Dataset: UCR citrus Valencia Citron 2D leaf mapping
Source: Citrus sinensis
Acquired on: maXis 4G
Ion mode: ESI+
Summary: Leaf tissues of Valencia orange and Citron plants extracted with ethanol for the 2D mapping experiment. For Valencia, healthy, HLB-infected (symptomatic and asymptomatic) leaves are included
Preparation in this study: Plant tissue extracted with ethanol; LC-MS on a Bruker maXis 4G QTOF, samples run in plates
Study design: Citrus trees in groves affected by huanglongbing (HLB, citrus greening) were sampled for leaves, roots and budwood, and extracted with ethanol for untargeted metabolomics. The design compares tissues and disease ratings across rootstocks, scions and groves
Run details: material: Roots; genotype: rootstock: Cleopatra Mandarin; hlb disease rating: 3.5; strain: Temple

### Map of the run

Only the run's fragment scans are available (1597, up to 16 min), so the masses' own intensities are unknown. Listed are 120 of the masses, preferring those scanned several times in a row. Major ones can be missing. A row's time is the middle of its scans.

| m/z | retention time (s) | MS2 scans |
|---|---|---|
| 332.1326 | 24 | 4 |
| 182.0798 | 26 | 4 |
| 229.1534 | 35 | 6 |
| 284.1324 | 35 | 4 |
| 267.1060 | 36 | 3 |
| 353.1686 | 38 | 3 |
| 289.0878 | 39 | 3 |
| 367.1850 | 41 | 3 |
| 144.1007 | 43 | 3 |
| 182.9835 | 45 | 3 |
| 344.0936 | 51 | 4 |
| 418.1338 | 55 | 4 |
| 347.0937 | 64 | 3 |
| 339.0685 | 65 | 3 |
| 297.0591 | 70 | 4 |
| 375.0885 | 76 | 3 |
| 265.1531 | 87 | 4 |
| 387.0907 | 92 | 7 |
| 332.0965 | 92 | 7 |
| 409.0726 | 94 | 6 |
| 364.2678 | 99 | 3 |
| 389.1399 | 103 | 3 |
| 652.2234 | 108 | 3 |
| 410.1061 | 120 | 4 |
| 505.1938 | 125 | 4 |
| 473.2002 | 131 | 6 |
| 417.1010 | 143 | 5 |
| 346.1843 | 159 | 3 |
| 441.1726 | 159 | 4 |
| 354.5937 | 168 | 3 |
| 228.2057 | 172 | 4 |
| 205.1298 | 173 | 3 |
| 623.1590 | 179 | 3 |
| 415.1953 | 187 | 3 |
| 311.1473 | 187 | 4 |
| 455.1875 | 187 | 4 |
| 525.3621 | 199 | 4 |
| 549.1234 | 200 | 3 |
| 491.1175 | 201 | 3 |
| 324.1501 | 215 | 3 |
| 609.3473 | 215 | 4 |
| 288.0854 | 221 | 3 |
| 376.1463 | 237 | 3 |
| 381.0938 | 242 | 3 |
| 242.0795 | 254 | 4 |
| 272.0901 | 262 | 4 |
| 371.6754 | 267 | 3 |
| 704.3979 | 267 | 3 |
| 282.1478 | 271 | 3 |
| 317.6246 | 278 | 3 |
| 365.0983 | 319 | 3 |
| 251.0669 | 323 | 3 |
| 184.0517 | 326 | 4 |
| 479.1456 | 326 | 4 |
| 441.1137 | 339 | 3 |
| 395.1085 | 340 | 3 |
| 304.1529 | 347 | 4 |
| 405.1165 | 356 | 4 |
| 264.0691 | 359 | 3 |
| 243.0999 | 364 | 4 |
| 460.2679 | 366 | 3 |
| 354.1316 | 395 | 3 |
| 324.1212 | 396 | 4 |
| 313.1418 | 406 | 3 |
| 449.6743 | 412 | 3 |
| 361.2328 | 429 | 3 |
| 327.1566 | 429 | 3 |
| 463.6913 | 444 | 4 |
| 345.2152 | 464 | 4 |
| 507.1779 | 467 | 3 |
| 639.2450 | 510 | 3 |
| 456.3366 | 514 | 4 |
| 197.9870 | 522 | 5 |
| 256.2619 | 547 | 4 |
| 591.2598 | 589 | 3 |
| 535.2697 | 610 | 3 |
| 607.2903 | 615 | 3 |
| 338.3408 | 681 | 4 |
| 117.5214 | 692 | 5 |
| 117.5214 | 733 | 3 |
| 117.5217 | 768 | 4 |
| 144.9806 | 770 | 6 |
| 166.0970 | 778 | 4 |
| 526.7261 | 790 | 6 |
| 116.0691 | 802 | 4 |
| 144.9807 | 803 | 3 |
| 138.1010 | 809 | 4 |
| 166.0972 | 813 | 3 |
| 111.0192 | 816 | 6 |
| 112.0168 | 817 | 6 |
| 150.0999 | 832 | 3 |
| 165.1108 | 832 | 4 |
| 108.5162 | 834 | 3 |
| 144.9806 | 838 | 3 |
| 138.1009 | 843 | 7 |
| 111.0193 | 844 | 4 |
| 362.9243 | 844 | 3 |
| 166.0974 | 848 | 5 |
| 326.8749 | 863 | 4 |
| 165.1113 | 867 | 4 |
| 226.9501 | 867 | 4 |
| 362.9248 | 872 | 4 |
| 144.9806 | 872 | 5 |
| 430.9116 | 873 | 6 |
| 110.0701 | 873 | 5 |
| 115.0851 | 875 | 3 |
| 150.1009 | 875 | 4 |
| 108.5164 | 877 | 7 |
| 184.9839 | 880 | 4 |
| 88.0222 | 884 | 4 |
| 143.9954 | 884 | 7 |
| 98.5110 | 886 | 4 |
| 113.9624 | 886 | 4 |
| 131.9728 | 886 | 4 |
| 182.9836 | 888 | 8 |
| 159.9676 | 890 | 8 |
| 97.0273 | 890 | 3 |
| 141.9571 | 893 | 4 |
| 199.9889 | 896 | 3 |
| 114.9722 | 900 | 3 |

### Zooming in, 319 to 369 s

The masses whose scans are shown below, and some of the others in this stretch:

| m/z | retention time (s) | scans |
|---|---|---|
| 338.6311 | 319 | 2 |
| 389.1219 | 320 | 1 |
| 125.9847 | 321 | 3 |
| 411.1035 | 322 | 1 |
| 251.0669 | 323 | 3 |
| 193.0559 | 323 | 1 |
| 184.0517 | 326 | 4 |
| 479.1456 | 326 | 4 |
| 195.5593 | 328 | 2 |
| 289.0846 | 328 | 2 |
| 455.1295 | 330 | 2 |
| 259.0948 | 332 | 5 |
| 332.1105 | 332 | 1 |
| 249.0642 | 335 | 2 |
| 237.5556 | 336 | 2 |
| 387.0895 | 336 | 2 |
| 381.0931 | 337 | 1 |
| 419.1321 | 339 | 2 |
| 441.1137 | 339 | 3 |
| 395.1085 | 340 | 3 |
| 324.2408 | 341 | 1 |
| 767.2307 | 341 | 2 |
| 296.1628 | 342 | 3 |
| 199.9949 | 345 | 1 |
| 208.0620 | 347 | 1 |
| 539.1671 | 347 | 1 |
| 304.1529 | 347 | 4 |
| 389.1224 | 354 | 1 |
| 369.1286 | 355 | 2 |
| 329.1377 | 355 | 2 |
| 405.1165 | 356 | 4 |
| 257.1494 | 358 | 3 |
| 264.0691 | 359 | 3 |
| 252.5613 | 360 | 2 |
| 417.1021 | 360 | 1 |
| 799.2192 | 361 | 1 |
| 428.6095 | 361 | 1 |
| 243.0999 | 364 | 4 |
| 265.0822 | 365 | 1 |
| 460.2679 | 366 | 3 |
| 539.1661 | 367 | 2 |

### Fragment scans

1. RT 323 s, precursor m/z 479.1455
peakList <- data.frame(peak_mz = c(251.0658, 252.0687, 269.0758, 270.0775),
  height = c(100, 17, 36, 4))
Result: The ion is C28H24NaO6+.

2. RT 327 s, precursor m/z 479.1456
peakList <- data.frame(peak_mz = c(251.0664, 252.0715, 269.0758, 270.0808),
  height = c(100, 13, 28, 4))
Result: The ion is C28H24NaO6+. Likely class: Coumarins and derivatives.

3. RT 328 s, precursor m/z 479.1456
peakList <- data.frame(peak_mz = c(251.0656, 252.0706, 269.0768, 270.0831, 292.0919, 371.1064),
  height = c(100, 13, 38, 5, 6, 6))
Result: The ion is C28H24NaO6+.

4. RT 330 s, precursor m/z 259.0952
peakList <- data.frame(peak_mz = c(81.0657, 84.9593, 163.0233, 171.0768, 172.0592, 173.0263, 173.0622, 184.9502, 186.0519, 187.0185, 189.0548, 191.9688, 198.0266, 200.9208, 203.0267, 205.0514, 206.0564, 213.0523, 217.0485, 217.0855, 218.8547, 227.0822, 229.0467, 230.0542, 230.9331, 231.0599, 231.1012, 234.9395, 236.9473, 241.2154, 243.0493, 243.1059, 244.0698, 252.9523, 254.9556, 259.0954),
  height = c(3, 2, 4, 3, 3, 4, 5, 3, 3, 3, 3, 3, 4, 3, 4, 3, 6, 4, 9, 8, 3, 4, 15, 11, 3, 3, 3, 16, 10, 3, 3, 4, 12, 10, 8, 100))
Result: Mass differences fit CO to 231.1012, C2H2O to 217.0855, C3H6 to 217.0485, C2H6O to 213.0523. Ion formula probably C15H15O4+.

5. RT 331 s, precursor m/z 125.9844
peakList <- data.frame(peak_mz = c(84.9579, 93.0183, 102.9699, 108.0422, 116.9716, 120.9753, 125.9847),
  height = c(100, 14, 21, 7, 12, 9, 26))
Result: Probably not a sample metabolite as such: calcium adduct ion, CaC3H4NO2+.

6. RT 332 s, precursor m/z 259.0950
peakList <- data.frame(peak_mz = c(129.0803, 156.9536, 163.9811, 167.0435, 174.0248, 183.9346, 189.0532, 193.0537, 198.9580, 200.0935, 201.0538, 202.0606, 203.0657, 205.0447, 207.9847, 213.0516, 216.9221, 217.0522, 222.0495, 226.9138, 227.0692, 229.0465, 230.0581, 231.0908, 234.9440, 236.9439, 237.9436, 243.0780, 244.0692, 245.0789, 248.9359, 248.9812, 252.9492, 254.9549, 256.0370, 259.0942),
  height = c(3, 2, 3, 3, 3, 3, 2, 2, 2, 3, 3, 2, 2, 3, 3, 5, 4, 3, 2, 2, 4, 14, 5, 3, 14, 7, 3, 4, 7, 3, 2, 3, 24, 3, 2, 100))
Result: Mass differences fit CH4O to 227.0692. Ion C15H15O4+, likely [M+H]+ of C15H14O4; structure open.

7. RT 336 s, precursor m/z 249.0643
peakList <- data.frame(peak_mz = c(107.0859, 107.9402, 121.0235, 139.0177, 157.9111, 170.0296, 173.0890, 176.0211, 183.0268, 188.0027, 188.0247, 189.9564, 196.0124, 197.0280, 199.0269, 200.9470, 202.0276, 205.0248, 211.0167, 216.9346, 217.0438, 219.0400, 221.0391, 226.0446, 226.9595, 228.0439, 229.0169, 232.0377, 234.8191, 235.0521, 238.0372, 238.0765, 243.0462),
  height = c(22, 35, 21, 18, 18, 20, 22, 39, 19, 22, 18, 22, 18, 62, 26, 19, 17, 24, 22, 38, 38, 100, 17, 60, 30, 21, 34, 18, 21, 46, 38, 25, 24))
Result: Mass differences fit NH3 to 232.0377. Formula: undetermined. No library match.

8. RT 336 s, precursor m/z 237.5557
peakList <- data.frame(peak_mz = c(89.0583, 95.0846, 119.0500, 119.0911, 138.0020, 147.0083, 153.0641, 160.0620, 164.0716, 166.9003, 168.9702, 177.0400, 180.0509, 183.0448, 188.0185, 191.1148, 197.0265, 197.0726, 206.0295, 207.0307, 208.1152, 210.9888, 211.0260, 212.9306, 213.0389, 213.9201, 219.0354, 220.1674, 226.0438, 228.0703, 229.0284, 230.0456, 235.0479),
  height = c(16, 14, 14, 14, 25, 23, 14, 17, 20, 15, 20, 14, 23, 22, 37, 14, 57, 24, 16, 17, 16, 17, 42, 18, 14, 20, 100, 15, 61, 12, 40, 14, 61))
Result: Formula: undetermined. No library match.

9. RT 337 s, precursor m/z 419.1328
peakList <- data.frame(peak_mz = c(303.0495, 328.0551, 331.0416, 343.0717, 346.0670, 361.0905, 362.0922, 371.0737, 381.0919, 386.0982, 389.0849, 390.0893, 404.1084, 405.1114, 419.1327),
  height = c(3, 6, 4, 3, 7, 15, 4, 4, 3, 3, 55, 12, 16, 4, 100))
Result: Tentatively 7-Hydroxy-3,3',4',5,6,8-hexamethoxyflavone, COc1ccc(-c2oc3c(OC)c(O)c(OC)c(OC)c3c(=O)c2OC)cc1OC or a related isomer (C21H22O9, [M+H]+).

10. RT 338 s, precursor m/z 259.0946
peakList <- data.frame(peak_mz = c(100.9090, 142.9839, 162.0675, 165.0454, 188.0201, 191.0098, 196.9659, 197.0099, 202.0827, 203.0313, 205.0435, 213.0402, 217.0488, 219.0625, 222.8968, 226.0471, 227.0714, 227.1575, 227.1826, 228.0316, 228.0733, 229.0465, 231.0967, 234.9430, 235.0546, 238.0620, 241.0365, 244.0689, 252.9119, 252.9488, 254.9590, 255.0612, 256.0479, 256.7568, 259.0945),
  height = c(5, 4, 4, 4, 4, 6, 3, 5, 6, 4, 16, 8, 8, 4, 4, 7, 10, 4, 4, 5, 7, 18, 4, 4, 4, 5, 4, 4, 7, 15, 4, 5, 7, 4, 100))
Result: Mass differences fit C3H6 to 217.0488, C4H8 to 203.0313. Ion formula probably C15H15O4+.

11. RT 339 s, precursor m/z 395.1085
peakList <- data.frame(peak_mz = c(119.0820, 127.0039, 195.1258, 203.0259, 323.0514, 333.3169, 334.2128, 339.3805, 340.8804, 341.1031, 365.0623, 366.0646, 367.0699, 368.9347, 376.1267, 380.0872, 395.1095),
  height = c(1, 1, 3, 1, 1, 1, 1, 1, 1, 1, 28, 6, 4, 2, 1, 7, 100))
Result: Ion C20H20NaO7+, likely [M+Na]+ of C20H20O7; structure open. This scan alone may not settle the call.

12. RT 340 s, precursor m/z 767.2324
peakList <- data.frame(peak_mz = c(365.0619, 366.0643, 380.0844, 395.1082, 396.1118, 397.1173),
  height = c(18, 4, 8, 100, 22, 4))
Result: Appears at about the same time as scan 11, and together they fit one molecule, C20H20O7, as [M+Na]+ there and [2M+Na]+ here. That would make the ion C40H40NaO14+.

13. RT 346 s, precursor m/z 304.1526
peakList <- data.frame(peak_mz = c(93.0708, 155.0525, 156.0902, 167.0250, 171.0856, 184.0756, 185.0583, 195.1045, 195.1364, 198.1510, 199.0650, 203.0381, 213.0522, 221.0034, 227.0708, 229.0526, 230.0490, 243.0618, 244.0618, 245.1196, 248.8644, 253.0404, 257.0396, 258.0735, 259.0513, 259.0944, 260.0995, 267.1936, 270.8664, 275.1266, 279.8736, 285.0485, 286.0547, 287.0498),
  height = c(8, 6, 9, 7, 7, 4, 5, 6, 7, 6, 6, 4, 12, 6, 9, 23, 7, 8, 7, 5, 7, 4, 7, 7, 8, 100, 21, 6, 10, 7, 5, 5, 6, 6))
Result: The ion is C17H22NO4+.

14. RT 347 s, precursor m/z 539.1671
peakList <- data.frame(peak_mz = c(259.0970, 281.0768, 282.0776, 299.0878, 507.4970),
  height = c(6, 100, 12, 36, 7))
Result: The ion is C30H28NaO8+.

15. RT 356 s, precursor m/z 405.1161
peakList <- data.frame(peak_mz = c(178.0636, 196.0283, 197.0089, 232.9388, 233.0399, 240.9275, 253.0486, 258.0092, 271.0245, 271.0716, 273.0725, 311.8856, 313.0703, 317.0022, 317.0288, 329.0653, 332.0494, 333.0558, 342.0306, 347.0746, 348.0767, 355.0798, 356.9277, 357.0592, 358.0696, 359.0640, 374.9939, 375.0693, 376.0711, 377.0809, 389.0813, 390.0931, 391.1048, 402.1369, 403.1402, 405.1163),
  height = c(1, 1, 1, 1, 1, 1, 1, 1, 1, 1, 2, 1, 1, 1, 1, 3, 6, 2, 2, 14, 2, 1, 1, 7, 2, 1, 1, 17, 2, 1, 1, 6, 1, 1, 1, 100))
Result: The ion is C20H21O9+.

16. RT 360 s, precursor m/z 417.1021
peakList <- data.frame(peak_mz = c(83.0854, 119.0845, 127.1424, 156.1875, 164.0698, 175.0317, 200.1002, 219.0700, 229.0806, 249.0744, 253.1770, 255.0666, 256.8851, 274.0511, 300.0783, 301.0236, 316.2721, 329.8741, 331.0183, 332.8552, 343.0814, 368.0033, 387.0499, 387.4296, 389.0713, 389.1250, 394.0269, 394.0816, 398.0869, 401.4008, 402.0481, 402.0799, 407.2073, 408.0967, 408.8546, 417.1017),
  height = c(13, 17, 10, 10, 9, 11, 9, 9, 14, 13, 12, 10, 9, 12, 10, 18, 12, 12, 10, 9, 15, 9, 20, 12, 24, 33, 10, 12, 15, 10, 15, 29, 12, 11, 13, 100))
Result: Mass differences fit C2H4 to 389.0713. Low-mass fragments fit 119.0845 C9H11+, 83.0854 C6H11+. Formula: undetermined. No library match.

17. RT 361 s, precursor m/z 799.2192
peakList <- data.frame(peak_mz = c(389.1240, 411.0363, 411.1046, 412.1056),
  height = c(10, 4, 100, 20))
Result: The ion is C40H40NaO16+. Likely class: Flavonoids.

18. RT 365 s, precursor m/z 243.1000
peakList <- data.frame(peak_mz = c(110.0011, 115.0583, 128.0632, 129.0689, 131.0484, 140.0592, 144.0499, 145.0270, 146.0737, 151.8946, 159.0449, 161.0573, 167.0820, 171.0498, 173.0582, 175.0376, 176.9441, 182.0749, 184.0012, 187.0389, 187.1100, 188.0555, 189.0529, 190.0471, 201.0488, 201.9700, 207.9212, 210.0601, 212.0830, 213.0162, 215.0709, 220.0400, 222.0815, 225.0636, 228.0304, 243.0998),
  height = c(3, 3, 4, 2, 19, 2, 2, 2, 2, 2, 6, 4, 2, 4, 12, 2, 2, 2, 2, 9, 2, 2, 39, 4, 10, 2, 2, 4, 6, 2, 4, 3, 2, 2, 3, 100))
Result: The ion is C15H15O3+.
Possible structures (probability): Auraptenol, C=C(C)C(O)Cc1c(OC)ccc2ccc(=O)oc12 as [M+H-H2O]+: 7% | Meranzin, COc1ccc2ccc(=O)oc2c1CC(O)C(C)(C)O as [M+H-2H2O]+: 6% | not listed: 87%

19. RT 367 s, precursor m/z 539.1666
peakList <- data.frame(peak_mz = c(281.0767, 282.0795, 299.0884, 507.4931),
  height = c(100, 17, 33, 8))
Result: The ion is C30H28NaO8+.

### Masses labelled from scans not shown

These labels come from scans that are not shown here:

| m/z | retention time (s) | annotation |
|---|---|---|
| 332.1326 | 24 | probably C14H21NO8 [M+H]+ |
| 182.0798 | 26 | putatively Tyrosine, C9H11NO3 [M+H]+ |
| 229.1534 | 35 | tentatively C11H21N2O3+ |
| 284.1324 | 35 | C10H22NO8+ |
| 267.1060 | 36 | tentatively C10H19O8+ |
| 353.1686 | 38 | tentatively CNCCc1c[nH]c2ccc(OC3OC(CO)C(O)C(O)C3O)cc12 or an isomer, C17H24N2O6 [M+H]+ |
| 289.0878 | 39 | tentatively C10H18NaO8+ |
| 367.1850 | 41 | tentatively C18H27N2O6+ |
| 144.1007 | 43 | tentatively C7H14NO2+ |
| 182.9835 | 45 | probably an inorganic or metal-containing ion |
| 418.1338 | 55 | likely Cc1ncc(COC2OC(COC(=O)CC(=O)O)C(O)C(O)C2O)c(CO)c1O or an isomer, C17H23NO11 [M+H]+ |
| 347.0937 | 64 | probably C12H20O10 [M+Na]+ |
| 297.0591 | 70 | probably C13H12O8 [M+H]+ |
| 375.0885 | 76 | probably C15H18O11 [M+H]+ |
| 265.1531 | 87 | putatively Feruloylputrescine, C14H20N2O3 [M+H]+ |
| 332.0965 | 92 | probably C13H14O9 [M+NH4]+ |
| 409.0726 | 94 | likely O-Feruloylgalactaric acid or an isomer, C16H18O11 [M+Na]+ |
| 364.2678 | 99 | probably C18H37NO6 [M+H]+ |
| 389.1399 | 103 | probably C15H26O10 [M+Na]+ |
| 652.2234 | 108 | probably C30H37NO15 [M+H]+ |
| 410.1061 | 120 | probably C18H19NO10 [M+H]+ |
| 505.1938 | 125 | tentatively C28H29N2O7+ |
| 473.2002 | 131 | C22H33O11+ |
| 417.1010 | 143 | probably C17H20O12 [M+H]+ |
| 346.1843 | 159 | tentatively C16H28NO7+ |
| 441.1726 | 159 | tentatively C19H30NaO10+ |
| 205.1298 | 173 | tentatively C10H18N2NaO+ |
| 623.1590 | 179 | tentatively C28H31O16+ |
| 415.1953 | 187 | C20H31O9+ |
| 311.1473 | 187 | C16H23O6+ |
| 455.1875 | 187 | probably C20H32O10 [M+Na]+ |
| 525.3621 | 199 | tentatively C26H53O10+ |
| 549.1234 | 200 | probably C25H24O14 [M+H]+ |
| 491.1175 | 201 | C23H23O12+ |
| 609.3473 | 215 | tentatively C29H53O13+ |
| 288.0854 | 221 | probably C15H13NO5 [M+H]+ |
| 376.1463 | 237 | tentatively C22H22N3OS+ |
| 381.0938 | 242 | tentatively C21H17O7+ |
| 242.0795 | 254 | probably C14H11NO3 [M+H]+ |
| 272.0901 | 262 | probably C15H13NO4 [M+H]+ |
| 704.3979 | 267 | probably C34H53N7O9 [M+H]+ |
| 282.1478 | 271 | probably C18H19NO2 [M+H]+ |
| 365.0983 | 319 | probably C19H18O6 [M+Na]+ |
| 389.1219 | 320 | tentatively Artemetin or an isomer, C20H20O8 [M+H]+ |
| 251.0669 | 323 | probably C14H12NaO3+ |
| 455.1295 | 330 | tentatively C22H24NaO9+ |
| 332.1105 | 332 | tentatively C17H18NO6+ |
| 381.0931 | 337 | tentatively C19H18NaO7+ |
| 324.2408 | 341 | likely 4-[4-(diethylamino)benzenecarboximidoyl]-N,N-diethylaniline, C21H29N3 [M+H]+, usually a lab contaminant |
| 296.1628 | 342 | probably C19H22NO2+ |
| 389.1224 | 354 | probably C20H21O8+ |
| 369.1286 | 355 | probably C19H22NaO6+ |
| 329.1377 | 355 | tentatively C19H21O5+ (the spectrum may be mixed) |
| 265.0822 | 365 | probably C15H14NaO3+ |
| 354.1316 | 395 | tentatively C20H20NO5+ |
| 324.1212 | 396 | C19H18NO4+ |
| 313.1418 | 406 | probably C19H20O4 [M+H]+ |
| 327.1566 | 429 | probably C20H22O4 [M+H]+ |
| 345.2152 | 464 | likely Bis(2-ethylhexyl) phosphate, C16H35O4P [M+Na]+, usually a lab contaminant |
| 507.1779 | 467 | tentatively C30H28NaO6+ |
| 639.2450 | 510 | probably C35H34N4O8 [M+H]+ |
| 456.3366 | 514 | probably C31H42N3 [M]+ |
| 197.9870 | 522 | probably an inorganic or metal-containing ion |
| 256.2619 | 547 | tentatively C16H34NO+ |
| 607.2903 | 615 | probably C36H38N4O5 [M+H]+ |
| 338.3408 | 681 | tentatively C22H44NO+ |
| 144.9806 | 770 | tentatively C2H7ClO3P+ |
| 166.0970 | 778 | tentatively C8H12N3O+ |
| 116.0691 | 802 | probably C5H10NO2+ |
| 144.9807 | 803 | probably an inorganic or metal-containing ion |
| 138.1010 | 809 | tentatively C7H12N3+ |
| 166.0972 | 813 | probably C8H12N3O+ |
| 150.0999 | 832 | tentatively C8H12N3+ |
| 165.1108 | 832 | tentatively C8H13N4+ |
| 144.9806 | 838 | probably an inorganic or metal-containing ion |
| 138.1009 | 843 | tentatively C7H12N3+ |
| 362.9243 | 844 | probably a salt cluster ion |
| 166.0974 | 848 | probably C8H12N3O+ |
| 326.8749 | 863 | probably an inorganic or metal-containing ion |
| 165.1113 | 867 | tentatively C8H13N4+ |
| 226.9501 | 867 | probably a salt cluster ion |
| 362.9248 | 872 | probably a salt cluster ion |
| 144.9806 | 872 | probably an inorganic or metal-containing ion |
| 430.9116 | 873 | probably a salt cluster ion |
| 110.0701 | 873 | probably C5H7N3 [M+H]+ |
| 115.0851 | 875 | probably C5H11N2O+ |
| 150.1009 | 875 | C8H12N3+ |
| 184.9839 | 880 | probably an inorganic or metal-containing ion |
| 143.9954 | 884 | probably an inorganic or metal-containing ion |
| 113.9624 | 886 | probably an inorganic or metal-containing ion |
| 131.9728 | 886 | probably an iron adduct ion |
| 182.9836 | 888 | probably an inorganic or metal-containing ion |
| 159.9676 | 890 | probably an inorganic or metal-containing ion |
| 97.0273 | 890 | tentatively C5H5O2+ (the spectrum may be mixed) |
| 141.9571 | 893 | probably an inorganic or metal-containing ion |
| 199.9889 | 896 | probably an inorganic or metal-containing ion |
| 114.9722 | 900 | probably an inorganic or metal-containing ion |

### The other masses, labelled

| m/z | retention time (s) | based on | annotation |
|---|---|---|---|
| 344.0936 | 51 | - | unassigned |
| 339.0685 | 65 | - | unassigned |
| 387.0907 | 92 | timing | probably [M+H]+ of the molecule that gives 409.0726 (likely O-Feruloylgalactaric acid or an isomer) |
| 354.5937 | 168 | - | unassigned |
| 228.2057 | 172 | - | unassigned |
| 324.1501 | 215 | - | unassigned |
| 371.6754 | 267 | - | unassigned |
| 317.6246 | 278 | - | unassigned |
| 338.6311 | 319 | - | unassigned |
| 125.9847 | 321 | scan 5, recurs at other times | probably a calcium adduct ion (perhaps background, or a peak's tail) |
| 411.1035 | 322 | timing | probably [M+Na]+ of the molecule that gives 389.1219 (tentatively Artemetin or an isomer) |
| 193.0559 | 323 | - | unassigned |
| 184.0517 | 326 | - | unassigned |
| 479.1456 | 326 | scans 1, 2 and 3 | C28H24NaO6+ |
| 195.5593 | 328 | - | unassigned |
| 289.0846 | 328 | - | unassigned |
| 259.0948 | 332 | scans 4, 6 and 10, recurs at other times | probably C15H14O4 [M+H]+ (perhaps background, or a peak's tail) |
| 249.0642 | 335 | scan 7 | unassigned |
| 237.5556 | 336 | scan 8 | unassigned |
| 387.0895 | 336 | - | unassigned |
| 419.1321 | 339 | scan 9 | tentatively 7-Hydroxy-3,3',4',5,6,8-hexamethoxyflavone or an isomer, C21H22O9 [M+H]+ |
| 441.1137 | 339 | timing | probably [M+Na]+ of the molecule that gives 419.1321 (tentatively 7-Hydroxy-3,3',4',5,6,8-hexamethoxyflavone or an isomer) |
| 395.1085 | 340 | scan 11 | probably C20H20O7 [M+Na]+ |
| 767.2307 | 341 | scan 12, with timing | probably [2M+Na]+ of the molecule that gives 395.1085 (C20H20O7) |
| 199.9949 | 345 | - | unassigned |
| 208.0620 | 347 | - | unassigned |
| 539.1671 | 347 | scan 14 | C30H28NaO8+ |
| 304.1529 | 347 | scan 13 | C17H22NO4+ |
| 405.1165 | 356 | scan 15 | C20H21O9+ |
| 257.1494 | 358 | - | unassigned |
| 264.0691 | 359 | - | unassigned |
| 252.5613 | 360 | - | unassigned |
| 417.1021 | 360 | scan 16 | unassigned |
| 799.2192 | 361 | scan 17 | C40H40NaO16+ |
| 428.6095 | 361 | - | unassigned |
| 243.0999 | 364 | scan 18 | C15H15O3+ |
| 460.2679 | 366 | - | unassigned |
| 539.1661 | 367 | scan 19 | C30H28NaO8+ |
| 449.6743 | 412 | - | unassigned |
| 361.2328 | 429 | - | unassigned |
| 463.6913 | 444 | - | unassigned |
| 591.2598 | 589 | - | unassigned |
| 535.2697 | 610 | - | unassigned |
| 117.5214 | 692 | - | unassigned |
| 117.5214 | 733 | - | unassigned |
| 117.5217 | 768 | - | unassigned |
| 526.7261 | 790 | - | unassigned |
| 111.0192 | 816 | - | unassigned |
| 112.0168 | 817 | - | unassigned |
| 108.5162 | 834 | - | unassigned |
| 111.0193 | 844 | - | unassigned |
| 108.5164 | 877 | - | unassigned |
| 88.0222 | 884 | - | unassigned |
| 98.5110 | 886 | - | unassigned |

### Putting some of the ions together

- At 94 s, 2 masses probably come from one molecule, likely O-Feruloylgalactaric acid or an isomer (C16H18O11): 409.0726 [M+Na]+ and 387.0907 [M+H]+.
- At 320 s, 2 masses probably come from one molecule, tentatively Artemetin or an isomer (C20H20O8): 389.1219 [M+H]+ and 411.1035 [M+Na]+.
- At 339 s, 2 masses probably come from one molecule, tentatively 7-Hydroxy-3,3',4',5,6,8-hexamethoxyflavone or an isomer (C21H22O9): 419.1321 [M+H]+ and 441.1137 [M+Na]+.
- At 340 s, 2 masses probably come from one molecule, C20H20O7: 395.1085 [M+Na]+ and 767.2307 [2M+Na]+.